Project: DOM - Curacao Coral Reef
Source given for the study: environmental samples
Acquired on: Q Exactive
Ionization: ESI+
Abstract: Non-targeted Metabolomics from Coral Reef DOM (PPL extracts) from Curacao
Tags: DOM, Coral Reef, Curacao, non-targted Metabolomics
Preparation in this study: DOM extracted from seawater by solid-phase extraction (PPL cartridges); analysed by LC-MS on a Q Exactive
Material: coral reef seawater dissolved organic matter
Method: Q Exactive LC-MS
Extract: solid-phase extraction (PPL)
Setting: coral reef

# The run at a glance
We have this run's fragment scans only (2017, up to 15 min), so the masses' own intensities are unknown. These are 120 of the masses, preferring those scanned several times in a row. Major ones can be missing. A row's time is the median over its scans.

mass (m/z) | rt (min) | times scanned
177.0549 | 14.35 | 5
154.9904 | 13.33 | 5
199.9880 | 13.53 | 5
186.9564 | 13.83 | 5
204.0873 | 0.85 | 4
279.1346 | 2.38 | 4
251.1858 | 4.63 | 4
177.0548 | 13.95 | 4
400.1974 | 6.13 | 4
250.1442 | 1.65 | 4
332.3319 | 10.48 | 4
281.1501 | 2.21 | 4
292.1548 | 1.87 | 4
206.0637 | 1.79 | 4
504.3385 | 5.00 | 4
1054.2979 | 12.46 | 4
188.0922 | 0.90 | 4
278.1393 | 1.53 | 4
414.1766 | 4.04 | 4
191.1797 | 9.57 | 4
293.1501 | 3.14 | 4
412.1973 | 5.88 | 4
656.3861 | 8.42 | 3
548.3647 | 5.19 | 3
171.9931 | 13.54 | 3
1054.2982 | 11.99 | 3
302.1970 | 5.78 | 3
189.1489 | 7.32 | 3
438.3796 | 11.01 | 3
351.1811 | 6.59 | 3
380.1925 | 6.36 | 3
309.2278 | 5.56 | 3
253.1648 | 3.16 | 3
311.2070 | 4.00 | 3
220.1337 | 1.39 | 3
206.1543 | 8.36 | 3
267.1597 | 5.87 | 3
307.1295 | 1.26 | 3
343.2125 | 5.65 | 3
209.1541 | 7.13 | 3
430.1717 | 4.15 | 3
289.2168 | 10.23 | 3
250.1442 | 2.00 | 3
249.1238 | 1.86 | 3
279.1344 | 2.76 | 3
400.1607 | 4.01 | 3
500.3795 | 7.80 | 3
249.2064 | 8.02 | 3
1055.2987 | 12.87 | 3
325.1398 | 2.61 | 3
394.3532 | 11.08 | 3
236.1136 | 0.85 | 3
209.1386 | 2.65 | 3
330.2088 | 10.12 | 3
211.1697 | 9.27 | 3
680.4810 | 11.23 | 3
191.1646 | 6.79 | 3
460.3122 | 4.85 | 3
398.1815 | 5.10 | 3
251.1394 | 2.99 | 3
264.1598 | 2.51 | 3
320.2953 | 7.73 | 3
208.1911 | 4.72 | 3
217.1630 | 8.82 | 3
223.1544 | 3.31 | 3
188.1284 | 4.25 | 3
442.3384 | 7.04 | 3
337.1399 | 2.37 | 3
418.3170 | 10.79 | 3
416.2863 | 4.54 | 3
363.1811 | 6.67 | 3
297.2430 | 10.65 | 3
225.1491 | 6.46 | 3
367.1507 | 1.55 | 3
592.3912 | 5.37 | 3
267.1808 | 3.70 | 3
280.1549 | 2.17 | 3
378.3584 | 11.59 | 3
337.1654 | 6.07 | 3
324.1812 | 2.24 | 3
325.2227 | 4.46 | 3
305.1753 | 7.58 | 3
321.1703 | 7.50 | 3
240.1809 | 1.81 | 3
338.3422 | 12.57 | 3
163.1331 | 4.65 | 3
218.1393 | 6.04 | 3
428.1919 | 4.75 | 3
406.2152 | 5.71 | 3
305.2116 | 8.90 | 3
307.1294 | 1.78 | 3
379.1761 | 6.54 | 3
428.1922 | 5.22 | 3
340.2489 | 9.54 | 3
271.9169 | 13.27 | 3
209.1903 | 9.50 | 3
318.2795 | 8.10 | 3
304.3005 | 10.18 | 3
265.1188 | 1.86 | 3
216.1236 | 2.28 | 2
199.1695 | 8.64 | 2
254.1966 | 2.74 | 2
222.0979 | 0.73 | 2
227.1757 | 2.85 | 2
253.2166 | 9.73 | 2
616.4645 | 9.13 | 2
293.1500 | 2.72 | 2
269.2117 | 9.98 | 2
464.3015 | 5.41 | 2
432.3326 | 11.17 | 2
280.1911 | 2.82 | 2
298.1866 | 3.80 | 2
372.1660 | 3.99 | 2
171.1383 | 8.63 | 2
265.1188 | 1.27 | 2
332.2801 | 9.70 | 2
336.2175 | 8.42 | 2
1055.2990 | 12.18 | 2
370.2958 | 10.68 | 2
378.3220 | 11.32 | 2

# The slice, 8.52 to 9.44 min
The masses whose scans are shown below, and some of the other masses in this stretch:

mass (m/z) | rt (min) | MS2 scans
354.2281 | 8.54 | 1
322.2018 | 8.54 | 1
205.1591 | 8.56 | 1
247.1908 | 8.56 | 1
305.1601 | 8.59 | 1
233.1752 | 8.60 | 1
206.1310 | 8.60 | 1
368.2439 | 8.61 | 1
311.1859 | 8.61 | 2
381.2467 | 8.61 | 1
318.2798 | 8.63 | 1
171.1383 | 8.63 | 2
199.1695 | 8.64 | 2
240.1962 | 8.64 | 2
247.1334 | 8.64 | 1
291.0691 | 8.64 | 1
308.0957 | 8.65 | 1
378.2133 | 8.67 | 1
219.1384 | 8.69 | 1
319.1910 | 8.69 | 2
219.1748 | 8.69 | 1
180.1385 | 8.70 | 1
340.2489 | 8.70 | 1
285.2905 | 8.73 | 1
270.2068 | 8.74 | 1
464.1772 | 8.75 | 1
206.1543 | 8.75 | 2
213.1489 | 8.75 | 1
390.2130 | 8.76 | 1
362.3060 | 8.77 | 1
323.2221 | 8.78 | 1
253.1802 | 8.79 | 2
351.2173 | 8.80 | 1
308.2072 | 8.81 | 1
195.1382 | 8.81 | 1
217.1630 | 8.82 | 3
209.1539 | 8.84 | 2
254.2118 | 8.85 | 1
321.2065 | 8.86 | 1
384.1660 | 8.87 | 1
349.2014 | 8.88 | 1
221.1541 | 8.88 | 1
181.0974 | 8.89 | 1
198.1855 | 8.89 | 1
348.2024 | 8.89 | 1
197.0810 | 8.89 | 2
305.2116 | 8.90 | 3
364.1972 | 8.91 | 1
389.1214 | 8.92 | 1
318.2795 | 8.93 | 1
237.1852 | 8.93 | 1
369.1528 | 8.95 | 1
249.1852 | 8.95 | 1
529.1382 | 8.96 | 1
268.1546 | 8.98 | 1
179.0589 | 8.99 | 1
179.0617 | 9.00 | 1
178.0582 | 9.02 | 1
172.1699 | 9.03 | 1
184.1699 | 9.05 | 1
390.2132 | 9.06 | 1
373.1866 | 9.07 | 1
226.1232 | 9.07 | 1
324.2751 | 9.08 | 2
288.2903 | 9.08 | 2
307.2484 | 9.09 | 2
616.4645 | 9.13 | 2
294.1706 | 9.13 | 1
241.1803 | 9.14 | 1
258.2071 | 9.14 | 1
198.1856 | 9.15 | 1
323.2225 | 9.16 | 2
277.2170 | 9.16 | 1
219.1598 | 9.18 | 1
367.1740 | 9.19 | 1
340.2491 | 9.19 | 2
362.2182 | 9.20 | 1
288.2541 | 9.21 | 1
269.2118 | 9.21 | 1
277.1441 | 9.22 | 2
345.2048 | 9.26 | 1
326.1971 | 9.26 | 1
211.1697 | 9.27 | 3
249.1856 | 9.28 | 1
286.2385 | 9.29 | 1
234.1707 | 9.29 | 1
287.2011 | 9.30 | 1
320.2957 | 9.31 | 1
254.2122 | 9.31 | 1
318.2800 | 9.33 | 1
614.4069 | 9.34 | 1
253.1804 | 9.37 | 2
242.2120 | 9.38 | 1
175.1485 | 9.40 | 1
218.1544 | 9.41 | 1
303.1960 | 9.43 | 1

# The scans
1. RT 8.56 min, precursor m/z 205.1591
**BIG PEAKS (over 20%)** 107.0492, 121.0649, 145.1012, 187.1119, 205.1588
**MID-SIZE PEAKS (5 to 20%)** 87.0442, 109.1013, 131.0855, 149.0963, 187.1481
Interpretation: The ion is C14H21O+. Confidence 1.00.
Peak assignments: 107.0492 C7H7O+ (loss of C7H14) | 109.1013 C8H13+ (loss of C6H8O) | 121.0649 C8H9O+ (loss of C6H12) | 131.0855 C10H11+ (loss of C4H10O) | 145.1012 C11H13+ (loss of C3H8O) | 149.0963 C10H13O+ (loss of C4H8) | 187.1481 C14H19+ (loss of H2O) | 205.1588 precursor

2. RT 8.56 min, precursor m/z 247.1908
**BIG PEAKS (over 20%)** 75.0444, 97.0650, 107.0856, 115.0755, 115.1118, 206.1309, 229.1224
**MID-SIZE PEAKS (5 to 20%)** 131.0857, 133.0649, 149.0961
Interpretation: Likely formula C13H26O4 ([M+H]+, ion C13H27O4+). Confidence 0.85.
Peak assignments: 75.0444 C3H7O2+ | 97.0650 C6H9O+ | 107.0856 C8H11+ | 115.0755 C6H11O2+ | 115.1118 C7H15O+ | 131.0857 C10H11+ | 149.0961 C10H13O+

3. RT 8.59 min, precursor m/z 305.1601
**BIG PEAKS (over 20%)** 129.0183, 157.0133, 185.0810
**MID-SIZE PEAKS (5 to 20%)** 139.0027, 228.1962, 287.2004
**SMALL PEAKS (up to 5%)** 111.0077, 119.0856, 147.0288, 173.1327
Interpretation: Tentatively 1,3-Dibutyl citrate, CCCCOC(=O)CC(O)(CC(=O)OCCCC)C(=O)O or a related isomer (C14H24O7, [M+H]+). Confidence 0.51. Class: Carboxylic acids and derivatives.
Peak assignments: 129.0183 C5H5O4+ | 147.0288 C5H7O5+ | 157.0133 C6H5O5+ | 185.0810 C9H13O4+

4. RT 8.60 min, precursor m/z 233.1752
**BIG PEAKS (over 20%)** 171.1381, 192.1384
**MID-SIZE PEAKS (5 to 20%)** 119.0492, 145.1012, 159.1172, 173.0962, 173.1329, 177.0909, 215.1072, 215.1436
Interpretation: Likely formula C12H24O4 ([M+H]+, ion C12H25O4+).

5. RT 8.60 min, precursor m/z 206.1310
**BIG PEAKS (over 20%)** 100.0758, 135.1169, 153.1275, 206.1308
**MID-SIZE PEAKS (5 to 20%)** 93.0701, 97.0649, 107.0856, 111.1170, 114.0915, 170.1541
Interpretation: Best ion formula, uncertain: C10H21ClNO+. Confidence 0.80.
Peak assignments: 93.0701 C7H9+ | 97.0649 C6H9O+ | 100.0758 C5H10NO+ | 107.0856 C8H11+ | 111.1170 C8H15+ (loss of C2H6ClNO) | 114.0915 C6H12NO+ (loss of C4H9Cl) | 170.1541 C10H20NO+ (loss of HCl) | 206.1308 precursor

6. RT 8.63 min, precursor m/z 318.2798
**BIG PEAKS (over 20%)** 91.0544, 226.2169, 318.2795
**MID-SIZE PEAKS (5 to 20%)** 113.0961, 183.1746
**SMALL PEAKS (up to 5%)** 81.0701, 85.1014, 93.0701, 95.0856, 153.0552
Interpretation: Likely formula C21H36NO ([M]+, ion C21H36NO+). Confidence 0.84. Class: Benzene and substituted derivatives.
Peak assignments: 85.1014 C6H13+ | 91.0544 C7H7+ | 95.0856 C7H11+ | 113.0961 C7H13O+ | 183.1746 C12H23O+ | 226.2169 C14H28NO+ (loss of C7H8) | 318.2795 precursor
Chance of each structure for C21H36NO [M]+: CCCCCCC(=O)CCCCC[N+](C)(C)Cc1ccccc1 (in silico) 0.18 | not listed 0.82

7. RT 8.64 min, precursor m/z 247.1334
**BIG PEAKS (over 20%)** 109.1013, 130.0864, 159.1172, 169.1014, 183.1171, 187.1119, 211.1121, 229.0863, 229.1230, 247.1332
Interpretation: The ion is C15H19O3+. Confidence 1.00.
Peak assignments: 109.1013 C8H13+ | 159.1172 C12H15+ (loss of C3H4O3) | 169.1014 C13H13+ (loss of C2H6O3) | 183.1171 C14H15+ (loss of CH2O2 + H2O) | 187.1119 C13H15O+ (loss of C2H4O2) | 211.1121 C15H15O+ (loss of 2 H2O) | 229.1230 C15H17O2+ (loss of H2O) | 247.1332 precursor

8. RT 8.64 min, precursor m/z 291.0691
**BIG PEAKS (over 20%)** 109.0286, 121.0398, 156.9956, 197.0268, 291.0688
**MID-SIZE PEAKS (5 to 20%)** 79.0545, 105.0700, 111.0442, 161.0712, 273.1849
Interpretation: Tentatively 4-((4-(Allyloxy)phenyl)sulfonyl)phenol, C=CCOc1ccc(S(=O)(=O)c2ccc(O)cc2)cc1 or a related isomer (C15H14O4S, [M+H]+). Confidence 0.55.
Peak assignments: 79.0545 C6H7+ | 105.0700 C8H9+ | 109.0286 C6H5O2+ | 111.0442 C6H7O2+ | 156.9956 C6H5O3S+ | 197.0268 C9H9O3S+ (loss of C6H6O) | 291.0688 precursor
Chance of each structure for C15H14O4S [M+H]+: 4-((4-(Allyloxy)phenyl)sulfonyl)phenol, C=CCOc1ccc(S(=O)(=O)c2ccc(O)cc2)cc1 0.18 | 4-(4-hydroxyphenyl)sulfonyl-2-prop-2-enylphenol, C=CCc1cc(S(=O)(=O)c2ccc(O)cc2)ccc1O 0.10 | not listed 0.72

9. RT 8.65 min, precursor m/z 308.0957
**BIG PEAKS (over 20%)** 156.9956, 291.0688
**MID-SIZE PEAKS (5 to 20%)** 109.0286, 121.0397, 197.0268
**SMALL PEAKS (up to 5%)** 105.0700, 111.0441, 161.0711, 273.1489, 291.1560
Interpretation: Comes out with scan 8, and the two masses fit one molecule, C15H14O4S, as [M+H]+ there and [M+NH4]+ here. So this ion is probably C15H18NO4S+.
Peak assignments: 109.0286 C6H5O2+ | 111.0441 C6H7O2+ | 156.9956 C6H5O3S+ | 197.0268 C9H9O3S+ | 291.0688 C15H15O4S+ (loss of NH3)
Chance of each structure for C15H14O4S [M+NH4]+: 4-((4-(Allyloxy)phenyl)sulfonyl)phenol, C=CCOc1ccc(S(=O)(=O)c2ccc(O)cc2)cc1 0.10 | 4-(4-hydroxyphenyl)sulfonyl-2-prop-2-enylphenol, C=CCc1cc(S(=O)(=O)c2ccc(O)cc2)ccc1O 0.05 | not listed 0.85

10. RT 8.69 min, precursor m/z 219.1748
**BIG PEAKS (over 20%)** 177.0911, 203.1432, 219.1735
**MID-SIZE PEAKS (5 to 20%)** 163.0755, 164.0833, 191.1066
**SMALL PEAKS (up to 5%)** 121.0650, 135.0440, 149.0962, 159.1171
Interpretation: The ion is C15H23O+.

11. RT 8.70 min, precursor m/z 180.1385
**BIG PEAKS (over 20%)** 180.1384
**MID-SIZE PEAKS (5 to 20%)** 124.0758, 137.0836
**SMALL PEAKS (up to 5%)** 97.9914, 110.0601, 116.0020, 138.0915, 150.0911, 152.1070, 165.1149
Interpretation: The ion is C11H18NO+. Confidence 1.00.
Peak assignments: 110.0601 C6H8NO+ (loss of C5H10) | 124.0758 C7H10NO+ (loss of C4H8) | 137.0836 C8H11NO+• | 138.0915 C8H12NO+ (loss of C3H6) | 150.0911 C9H12NO+ (loss of C2H6) | 152.1070 C9H14NO+ (loss of C2H4) | 165.1149 C10H15NO+• | 180.1384 precursor

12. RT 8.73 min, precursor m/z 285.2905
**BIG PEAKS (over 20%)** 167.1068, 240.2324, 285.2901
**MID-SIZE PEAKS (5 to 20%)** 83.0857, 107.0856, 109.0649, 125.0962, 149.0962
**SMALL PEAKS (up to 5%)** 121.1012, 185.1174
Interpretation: Likely N-[3-(Dimethylamino)propyl]dodecanamide, CCCCCCCCCCCC(=O)NCCCN(C)C or a close isomer (C17H36N2O, [M+H]+). Confidence 0.70.
Peak assignments: 83.0857 C6H11+ | 107.0856 C8H11+ | 109.0649 C7H9O+ | 121.1012 C9H13+ | 125.0962 C8H13O+ | 240.2324 C15H30NO+ (loss of C2H7N) | 285.2901 precursor

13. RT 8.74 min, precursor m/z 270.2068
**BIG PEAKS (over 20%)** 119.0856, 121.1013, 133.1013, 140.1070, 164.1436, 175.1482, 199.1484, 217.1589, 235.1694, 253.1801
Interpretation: The ion is C15H28NO3+. Confidence 1.00.
Peak assignments: 119.0856 C9H11+ | 121.1013 C9H13+ | 133.1013 C10H13+ | 164.1436 C11H18N+ | 175.1482 C13H19+ | 199.1484 C15H19+ | 217.1589 C15H21O+ (loss of 2 H2O + NH3) | 235.1694 C15H23O2+ (loss of H2O + NH3) | 253.1801 C15H25O3+ (loss of NH3)

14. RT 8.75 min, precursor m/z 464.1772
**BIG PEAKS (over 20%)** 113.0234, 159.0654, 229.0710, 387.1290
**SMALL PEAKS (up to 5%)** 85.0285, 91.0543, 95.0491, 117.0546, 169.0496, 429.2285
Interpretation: Likely formula C19H26O12 ([M+NH4]+, ion C19H30NO12+). Confidence 0.97.
Peak assignments: 85.0285 C4H5O2+ | 113.0234 C5H5O3+ | 117.0546 C5H9O3+ | 159.0654 C7H11O4+ | 229.0710 C10H13O6+ | 387.1290 C17H23O10+ (loss of C2H7NO2)

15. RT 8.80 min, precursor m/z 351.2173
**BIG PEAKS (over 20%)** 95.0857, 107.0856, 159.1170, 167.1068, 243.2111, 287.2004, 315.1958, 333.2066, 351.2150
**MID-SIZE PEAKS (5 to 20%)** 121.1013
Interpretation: The ion is C20H31O5+. Confidence 1.00.
Peak assignments: 95.0857 C7H11+ | 107.0856 C8H11+ | 121.1013 C9H13+ | 159.1170 C12H15+ | 167.1068 C10H15O2+ | 243.2111 C18H27+ | 287.2004 C19H27O2+ (loss of CH2O2 + H2O) | 315.1958 C20H27O3+ (loss of 2 H2O) | 333.2066 C20H29O4+ (loss of H2O) | 351.2150 precursor

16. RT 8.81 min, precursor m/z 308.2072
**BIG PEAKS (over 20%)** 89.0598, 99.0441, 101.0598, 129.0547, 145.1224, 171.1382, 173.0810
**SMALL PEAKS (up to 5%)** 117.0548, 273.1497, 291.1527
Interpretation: Likely formula C14H26O6 ([M+NH4]+, ion C14H30NO6+). Confidence 0.99.
Peak assignments: 89.0598 C4H9O2+ | 99.0441 C5H7O2+ | 101.0598 C5H9O2+ | 129.0547 C6H9O3+ | 145.1224 C8H17O2+ | 171.1382 C10H19O2+
Chance of each structure for C14H26O6 [M+NH4]+: CCCCOCCOCCOC(=O)CCCC(=O)OC (in silico) 0.14 | 6-[2-(2-butoxyethoxy)ethoxy]-6-oxohexanoic acid, CCCCOCCOCCOC(=O)CCCCC(=O)O 0.05 | not listed 0.81

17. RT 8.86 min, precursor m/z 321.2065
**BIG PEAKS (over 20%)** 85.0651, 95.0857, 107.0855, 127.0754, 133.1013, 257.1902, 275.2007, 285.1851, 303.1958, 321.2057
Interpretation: The ion is C19H29O4+. Confidence 0.99.
Peak assignments: 85.0651 C5H9O+ | 95.0857 C7H11+ | 107.0855 C8H11+ | 127.0754 C7H11O2+ | 133.1013 C10H13+ | 257.1902 C18H25O+ (loss of CH2O2 + H2O) | 275.2007 C18H27O2+ (loss of CH2O2) | 285.1851 C19H25O2+ (loss of 2 H2O) | 303.1958 C19H27O3+ (loss of H2O) | 321.2057 precursor

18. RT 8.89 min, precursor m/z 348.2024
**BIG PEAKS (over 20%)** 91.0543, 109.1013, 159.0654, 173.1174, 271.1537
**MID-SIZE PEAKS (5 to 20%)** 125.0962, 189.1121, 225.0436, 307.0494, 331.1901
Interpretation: Best ion formula, uncertain: C16H30NO7+. Confidence 0.57.
Peak assignments: 91.0543 C7H7+ | 109.1013 C8H13+ | 125.0962 C8H13O+ | 159.0654 C7H11O4+ | 173.1174 C9H17O3+ | 189.1121 C9H17O4+ | 271.1537 C14H23O5+ (loss of C2H7NO2)

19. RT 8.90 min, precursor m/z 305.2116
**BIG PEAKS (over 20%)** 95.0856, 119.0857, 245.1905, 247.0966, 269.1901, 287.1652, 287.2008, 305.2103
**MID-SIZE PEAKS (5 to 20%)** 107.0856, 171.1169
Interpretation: Likely formula C19H28O3 ([M+H]+, ion C19H29O3+). Confidence 0.76.
Peak assignments: 95.0856 C7H11+ | 107.0856 C8H11+ | 119.0857 C9H11+ | 171.1169 C13H15+ | 245.1905 C17H25O+ (loss of C2H4O2) | 269.1901 C19H25O+ (loss of 2 H2O) | 287.2008 C19H27O2+ (loss of H2O) | 305.2103 precursor

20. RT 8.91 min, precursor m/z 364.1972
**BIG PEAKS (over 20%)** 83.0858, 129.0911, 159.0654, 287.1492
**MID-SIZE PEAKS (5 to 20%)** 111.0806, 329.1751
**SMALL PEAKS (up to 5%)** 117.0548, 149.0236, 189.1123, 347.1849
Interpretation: Likely formula C16H26O8 ([M+NH4]+, ion C16H30NO8+). Confidence 1.00.
Peak assignments: 83.0858 C6H11+ | 111.0806 C7H11O+ | 129.0911 C7H13O2+ | 149.0236 C8H5O3+ | 159.0654 C7H11O4+ | 287.1492 C14H23O6+ (loss of C2H7NO2)

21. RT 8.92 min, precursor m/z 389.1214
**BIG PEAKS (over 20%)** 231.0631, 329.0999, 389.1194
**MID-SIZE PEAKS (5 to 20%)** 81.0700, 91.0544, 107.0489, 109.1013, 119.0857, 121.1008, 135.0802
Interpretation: Best ion formula, uncertain: C18H22NaO8+. Confidence 0.51.
Peak assignments: 81.0700 C6H9+ | 91.0544 C7H7+ | 107.0489 C7H7O+ | 109.1013 C8H13+ | 119.0857 C9H11+ | 121.1008 C9H13+ | 135.0802 C9H11O+ | 231.0631 C11H12NaO4+ | 329.0999 C16H18NaO6+ (loss of C2H4O2) | 389.1194 precursor

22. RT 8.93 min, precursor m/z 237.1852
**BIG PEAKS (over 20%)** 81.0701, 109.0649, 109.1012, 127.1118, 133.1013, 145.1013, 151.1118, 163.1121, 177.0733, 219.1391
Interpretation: The ion is C15H25O2+. Confidence 1.00.
Peak assignments: 81.0701 C6H9+ | 109.0649 C7H9O+ | 109.1012 C8H13+ | 127.1118 C8H15O+ | 133.1013 C10H13+ | 151.1118 C10H15O+ (loss of C5H10O) | 163.1121 C11H15O+ (loss of C4H10O)

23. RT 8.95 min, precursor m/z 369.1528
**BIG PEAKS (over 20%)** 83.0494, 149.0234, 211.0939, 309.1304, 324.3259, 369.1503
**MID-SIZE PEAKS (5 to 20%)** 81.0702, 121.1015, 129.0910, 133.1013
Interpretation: Elutes with scan 20, and together they fit one molecule, C16H26O8, as [M+NH4]+ there and [M+Na]+ here. So this ion is probably C16H26NaO8+.
Peak assignments: 81.0702 C6H9+ | 83.0494 C5H7O+ | 121.1015 C9H13+ | 129.0910 C7H13O2+ | 133.1013 C10H13+ | 149.0234 C8H5O3+ | 211.0939 C9H16NaO4+ | 309.1304 C14H22NaO6+ (loss of C2H4O2) | 369.1503 precursor

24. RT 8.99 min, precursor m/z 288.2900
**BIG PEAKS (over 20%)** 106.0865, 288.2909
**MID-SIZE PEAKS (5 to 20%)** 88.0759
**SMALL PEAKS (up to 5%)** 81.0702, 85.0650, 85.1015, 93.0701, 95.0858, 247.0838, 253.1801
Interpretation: The ion is C17H38NO2+. Confidence 1.00.
Peak assignments: 81.0702 C6H9+ | 85.0650 C5H9O+ | 85.1015 C6H13+ | 93.0701 C7H9+ | 95.0858 C7H11+ | 288.2909 precursor

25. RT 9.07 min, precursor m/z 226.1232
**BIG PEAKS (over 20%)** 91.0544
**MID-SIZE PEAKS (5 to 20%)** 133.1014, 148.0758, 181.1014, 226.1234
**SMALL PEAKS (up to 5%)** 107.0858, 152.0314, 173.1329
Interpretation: The ion is C15H16NO+. Confidence 1.00.
Peak assignments: 91.0544 C7H7+ | 133.1014 C10H13+ (loss of C5H3NO) | 148.0758 C9H10NO+ (loss of C6H6) | 181.1014 C14H13+ (loss of CH3NO) | 226.1234 precursor

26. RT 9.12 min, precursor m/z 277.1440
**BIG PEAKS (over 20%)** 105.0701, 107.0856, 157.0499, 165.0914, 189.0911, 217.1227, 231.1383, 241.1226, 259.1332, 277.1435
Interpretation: The ion is C16H21O4+. Confidence 1.00.
Peak assignments: 105.0701 C8H9+ | 107.0856 C8H11+ | 157.0499 C7H9O4+ | 165.0914 C10H13O2+ | 189.0911 C12H13O2+ (loss of C4H8O2) | 217.1227 C14H17O2+ (loss of C2H4O2) | 231.1383 C15H19O2+ (loss of CH2O2) | 241.1226 C16H17O2+ (loss of 2 H2O) | 259.1332 C16H19O3+ (loss of H2O) | 277.1435 precursor

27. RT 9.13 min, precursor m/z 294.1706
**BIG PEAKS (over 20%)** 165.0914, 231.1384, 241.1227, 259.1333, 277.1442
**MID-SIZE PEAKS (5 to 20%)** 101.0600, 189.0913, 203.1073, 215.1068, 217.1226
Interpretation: Likely formula C16H20O4 ([M+NH4]+, ion C16H24NO4+). Confidence 0.97.
Peak assignments: 101.0600 C5H9O2+ | 165.0914 C10H13O2+ | 189.0913 C12H13O2+ | 203.1073 C13H15O2+ (loss of C3H9NO2) | 215.1068 C14H15O2+ | 217.1226 C14H17O2+ (loss of C2H7NO2) | 231.1384 C15H19O2+ (loss of CH5NO2) | 241.1227 C16H17O2+ (loss of 2 H2O + NH3) | 259.1333 C16H19O3+ (loss of H2O + NH3) | 277.1442 C16H21O4+ (loss of NH3)
Chance of each structure for C16H20O4 [M+NH4]+: CC1=C(C)C(=O)C(CCC2(C)CCC(=O)O2)=C(C)C1=O 0.24 | CC(=CCC1=C(C)C(=O)C(C)=C(C)C1=O)CCC(=O)O 0.16 | not listed 0.60

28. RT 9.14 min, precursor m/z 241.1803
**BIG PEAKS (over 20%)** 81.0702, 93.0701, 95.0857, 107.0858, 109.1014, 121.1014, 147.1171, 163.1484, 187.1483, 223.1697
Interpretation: Likely formula C14H24O3 ([M+H]+, ion C14H25O3+). Confidence 0.78.
Peak assignments: 81.0702 C6H9+ | 93.0701 C7H9+ | 95.0857 C7H11+ | 107.0858 C8H11+ | 109.1014 C8H13+ | 121.1014 C9H13+ | 147.1171 C11H15+ | 163.1484 C12H19+ (loss of C2H6O3) | 187.1483 C14H19+ (loss of 3 H2O) | 223.1697 C14H23O2+ (loss of H2O)

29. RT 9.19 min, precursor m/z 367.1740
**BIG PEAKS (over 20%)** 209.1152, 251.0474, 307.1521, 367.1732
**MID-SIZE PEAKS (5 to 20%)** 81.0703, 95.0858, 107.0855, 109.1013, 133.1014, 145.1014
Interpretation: Best ion formula, uncertain: C17H28NaO7+. Confidence 0.67.
Peak assignments: 81.0703 C6H9+ | 95.0858 C7H11+ | 107.0855 C8H11+ | 109.1013 C8H13+ | 133.1014 C10H13+ | 145.1014 C11H13+ | 209.1152 C10H18NaO3+ | 307.1521 C15H24NaO5+ (loss of C2H4O2) | 367.1732 precursor

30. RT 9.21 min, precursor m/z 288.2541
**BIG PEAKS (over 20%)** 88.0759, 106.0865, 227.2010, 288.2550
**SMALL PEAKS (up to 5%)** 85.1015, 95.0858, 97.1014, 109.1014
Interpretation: C16H33NO3, seen as [M+H]+. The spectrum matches Lauryl diethanolamide, C(CCCC)CCCCCCC(=O)N(CCO)CCO (MSI level 2). Chain, branch and double-bond positions are not determined.
Peak assignments: 85.1015 C6H13+ | 88.0759 C4H10NO+ | 95.0858 C7H11+ | 106.0865 C4H12NO2+ | 109.1014 C8H13+ | 227.2010 C14H27O2+ (loss of C2H7NO) | 288.2550 precursor

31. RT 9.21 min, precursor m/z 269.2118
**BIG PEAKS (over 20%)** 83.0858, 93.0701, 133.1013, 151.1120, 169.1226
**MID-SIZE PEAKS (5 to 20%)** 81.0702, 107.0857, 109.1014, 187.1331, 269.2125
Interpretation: The ion is C16H29O3+. Confidence 0.99.
Peak assignments: 81.0702 C6H9+ | 83.0858 C6H11+ | 93.0701 C7H9+ | 107.0857 C8H11+ | 109.1014 C8H13+ | 133.1013 C10H13+ | 151.1120 C10H15O+ | 169.1226 C10H17O2+ | 187.1331 C10H19O3+ (loss of C6H10) | 269.2125 precursor

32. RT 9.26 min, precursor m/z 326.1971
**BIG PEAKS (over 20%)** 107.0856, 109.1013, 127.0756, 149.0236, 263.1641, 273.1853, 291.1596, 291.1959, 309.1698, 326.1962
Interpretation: Best ion formula, uncertain: C17H28NO5+. Confidence 0.57.
Peak assignments: 107.0856 C8H11+ | 109.1013 C8H13+ | 127.0756 C7H11O2+ | 149.0236 C8H5O3+ | 263.1641 C16H23O3+ (loss of CH5NO2) | 291.1596 C17H23O4+ (loss of H2O + NH3) | 309.1698 C17H25O5+ (loss of NH3) | 326.1962 precursor

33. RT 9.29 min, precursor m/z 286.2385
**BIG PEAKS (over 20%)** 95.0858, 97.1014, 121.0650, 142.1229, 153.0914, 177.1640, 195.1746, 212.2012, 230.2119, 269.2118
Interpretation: The ion is C16H32NO3+. Confidence 0.97.
Peak assignments: 95.0858 C7H11+ | 97.1014 C7H13+ | 121.0650 C8H9O+ | 142.1229 C8H16NO+ | 153.0914 C9H13O2+ | 177.1640 C13H21+ | 195.1746 C13H23O+ (loss of C3H9NO2) | 212.2012 C13H26NO+ (loss of C3H6O2) | 230.2119 C13H28NO2+ (loss of C3H4O) | 269.2118 C16H29O3+ (loss of NH3)

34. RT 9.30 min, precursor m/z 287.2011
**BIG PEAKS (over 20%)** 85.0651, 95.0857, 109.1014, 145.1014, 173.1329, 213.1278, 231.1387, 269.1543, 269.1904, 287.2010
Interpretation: The ion is C19H27O2+. Confidence 1.00.
Peak assignments: 85.0651 C5H9O+ | 95.0857 C7H11+ | 109.1014 C8H13+ | 145.1014 C11H13+ | 173.1329 C13H17+ | 213.1278 C15H17O+ (loss of C4H10O) | 231.1387 C15H19O2+ (loss of C4H8) | 269.1904 C19H25O+ (loss of H2O) | 287.2010 precursor

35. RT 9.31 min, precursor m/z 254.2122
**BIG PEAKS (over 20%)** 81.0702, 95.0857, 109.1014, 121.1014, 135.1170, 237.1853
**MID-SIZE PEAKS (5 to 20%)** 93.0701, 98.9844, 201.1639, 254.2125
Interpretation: The ion is C15H28NO2+. Confidence 0.97.
Peak assignments: 81.0702 C6H9+ | 93.0701 C7H9+ | 95.0857 C7H11+ | 109.1014 C8H13+ | 121.1014 C9H13+ | 135.1170 C10H15+ | 201.1639 C15H21+ (loss of 2 H2O + NH3) | 237.1853 C15H25O2+ (loss of NH3) | 254.2125 precursor

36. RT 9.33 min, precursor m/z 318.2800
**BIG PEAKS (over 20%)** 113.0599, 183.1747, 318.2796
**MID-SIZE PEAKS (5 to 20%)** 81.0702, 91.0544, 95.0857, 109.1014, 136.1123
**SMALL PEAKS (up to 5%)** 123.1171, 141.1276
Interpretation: Best ion formula, uncertain: C21H36NO+. Confidence 0.85.
Peak assignments: 81.0702 C6H9+ | 91.0544 C7H7+ | 95.0857 C7H11+ | 109.1014 C8H13+ | 136.1123 C9H14N+ | 183.1747 C12H23O+ | 318.2796 precursor

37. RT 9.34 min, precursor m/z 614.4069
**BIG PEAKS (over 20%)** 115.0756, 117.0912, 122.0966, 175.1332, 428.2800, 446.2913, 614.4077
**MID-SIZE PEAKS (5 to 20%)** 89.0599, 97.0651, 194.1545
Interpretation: Best ion formula, uncertain: C36H56NO7+. Confidence 0.71.
Peak assignments: 97.0651 C6H9O+ | 115.0756 C6H11O2+ | 117.0912 C6H13O2+ | 122.0966 C8H12N+ | 175.1332 C9H19O3+ | 194.1545 C12H20NO+ | 428.2800 C26H38NO4+ | 446.2913 C26H40NO5+ | 614.4077 precursor

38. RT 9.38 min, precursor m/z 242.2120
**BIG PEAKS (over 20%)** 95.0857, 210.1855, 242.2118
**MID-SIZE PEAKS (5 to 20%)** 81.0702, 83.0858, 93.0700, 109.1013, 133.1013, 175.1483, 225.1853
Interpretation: The ion is C14H28NO2+. Confidence 1.00.
Peak assignments: 81.0702 C6H9+ | 83.0858 C6H11+ | 93.0700 C7H9+ | 95.0857 C7H11+ | 109.1013 C8H13+ | 133.1013 C10H13+ | 175.1483 C13H19+ | 210.1855 C13H24NO+ (loss of CH4O) | 225.1853 C14H25O2+ (loss of NH3) | 242.2118 precursor

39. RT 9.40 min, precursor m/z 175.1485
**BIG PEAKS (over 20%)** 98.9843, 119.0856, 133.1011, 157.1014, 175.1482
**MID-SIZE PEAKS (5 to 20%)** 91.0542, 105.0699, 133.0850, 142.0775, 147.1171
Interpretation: The ion is C13H19+.

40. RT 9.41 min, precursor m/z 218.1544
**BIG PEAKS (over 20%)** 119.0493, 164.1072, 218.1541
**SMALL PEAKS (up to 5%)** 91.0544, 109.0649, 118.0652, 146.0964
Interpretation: Likely formula C14H19NO ([M+H]+, ion C14H20NO+). Confidence 0.98. Class: Benzene and substituted derivatives.
Peak assignments: 119.0493 C8H7O+ (loss of C6H13N) | 164.1072 C10H14NO+ (loss of C4H6) | 218.1541 precursor

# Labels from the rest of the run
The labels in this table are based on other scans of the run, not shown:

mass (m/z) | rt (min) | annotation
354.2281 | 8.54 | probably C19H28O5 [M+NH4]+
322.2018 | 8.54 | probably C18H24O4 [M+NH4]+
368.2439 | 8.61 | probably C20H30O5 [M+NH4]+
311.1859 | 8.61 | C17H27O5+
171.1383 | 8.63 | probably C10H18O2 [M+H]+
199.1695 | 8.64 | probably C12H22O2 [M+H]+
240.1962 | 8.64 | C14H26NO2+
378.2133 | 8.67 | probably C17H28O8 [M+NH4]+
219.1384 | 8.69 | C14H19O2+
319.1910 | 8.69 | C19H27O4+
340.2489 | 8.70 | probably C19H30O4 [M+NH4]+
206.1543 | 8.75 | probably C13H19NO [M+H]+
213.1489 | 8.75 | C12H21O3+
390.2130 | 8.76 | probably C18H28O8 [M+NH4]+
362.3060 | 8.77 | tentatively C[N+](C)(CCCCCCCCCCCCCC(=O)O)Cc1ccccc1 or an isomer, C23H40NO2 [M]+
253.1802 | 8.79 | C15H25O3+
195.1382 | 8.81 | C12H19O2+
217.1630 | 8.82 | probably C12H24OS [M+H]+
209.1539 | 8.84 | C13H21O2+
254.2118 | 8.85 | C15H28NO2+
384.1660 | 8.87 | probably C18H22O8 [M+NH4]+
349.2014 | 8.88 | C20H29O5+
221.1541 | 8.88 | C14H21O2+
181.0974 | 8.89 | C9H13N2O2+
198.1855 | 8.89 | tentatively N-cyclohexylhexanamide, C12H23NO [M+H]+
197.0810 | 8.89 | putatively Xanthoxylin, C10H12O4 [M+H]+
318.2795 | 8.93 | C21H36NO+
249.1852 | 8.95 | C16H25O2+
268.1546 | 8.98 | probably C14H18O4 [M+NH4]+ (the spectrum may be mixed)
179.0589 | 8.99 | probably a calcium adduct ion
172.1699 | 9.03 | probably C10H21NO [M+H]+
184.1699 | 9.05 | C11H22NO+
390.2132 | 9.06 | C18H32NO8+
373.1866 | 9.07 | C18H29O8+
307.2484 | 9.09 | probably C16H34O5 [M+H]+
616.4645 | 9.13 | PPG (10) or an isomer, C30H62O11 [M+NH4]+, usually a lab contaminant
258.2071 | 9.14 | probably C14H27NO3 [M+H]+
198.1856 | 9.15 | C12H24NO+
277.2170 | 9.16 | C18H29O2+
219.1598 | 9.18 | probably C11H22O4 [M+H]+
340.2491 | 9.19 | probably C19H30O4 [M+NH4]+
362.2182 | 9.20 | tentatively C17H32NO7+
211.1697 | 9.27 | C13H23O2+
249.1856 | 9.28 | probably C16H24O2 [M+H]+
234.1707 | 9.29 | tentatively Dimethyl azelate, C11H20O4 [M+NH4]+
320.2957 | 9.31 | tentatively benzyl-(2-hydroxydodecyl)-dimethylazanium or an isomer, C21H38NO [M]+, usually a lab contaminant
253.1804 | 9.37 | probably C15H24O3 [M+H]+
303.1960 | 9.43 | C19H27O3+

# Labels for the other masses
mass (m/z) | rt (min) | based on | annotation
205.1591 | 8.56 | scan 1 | C14H21O+
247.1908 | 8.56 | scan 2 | probably C13H26O4 [M+H]+
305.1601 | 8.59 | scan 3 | tentatively 1,3-Dibutyl citrate or an isomer, C14H24O7 [M+H]+, usually a lab contaminant
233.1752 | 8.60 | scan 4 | probably C12H24O4 [M+H]+
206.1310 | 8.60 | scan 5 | tentatively C10H21ClNO+
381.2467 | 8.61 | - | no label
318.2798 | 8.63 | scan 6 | probably C21H36NO [M]+
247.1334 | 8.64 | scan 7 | C15H19O3+
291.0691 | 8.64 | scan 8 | tentatively 4-((4-(Allyloxy)phenyl)sulfonyl)phenol or an isomer, C15H14O4S [M+H]+, usually a lab contaminant
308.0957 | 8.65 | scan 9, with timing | probably [M+NH4]+ of the molecule that gives 291.0691 (tentatively 4-((4-(Allyloxy)phenyl)sulfonyl)phenol or an isomer), usually a lab contaminant
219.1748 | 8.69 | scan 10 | probably C15H23O+
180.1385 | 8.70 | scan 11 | C11H18NO+
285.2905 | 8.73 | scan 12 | likely N-[3-(Dimethylamino)propyl]dodecanamide or an isomer, C17H36N2O [M+H]+, usually a lab contaminant
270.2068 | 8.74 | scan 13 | C15H28NO3+
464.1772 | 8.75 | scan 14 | probably C19H26O12 [M+NH4]+
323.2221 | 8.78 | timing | probably [M+H]+ of the molecule that gives 340.2489 (C19H30O4)
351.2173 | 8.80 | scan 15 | C20H31O5+
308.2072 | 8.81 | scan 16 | probably C14H26O6 [M+NH4]+
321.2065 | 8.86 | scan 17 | C19H29O4+
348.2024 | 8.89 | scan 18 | tentatively C16H30NO7+
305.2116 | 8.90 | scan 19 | probably C19H28O3 [M+H]+
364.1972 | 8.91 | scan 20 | probably C16H26O8 [M+NH4]+
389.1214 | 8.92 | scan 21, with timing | probably [M+Na]+ of the molecule that gives 384.1660 (C18H22O8)
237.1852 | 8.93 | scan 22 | C15H25O2+
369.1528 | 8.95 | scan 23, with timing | probably [M+Na]+ of the molecule that gives 364.1972 (C16H26O8)
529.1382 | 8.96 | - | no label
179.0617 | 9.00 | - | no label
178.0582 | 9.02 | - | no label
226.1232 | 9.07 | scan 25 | C15H16NO+
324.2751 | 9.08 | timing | probably [M+NH4]+ of the molecule that gives 307.2484 (C16H34O5)
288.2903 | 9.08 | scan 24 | C17H38NO2+
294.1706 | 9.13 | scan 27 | probably C16H20O4 [M+NH4]+
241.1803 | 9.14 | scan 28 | probably C14H24O3 [M+H]+
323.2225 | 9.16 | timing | probably [M+H]+ of the molecule that gives 340.2491 (C19H30O4)
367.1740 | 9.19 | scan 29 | tentatively C17H28NaO7+
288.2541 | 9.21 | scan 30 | putatively Lauryl diethanolamide or an isomer, C16H33NO3 [M+H]+, usually a lab contaminant
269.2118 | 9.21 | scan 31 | C16H29O3+
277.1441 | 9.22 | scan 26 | C16H21O4+
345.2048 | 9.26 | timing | probably [M+Na]+ of the molecule that gives 340.2491 (C19H30O4)
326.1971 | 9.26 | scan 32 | tentatively C17H28NO5+
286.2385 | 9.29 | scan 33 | C16H32NO3+
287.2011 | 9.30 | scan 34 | C19H27O2+
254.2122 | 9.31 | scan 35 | C15H28NO2+
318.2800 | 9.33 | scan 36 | tentatively C21H36NO+
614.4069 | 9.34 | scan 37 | tentatively C36H56NO7+
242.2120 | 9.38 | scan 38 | C14H28NO2+
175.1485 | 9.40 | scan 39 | probably C13H19+
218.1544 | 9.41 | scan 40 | probably C14H19NO [M+H]+

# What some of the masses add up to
- At 8.64 min, 2 masses probably come from one molecule, tentatively 4-((4-(Allyloxy)phenyl)sulfonyl)phenol or an isomer (C15H14O4S), usually a lab contaminant: 291.0691 [M+H]+ and 308.0957 [M+NH4]+.
- At 8.70 min, 2 masses probably come from one molecule, C19H30O4: 340.2489 [M+NH4]+ and 323.2221 [M+H]+.
- At 8.87 min, 2 masses probably come from one molecule, C18H22O8: 384.1660 [M+NH4]+ and 389.1214 [M+Na]+.
- At 8.91 min, 2 masses probably come from one molecule, C16H26O8: 364.1972 [M+NH4]+ and 369.1528 [M+Na]+.
- At 9.09 min, 2 masses probably come from one molecule, C16H34O5: 307.2484 [M+H]+ and 324.2751 [M+NH4]+.
- At 9.19 min, 3 masses probably come from one molecule, C19H30O4: 340.2491 [M+NH4]+, 323.2225 [M+H]+ and 345.2048 [M+Na]+.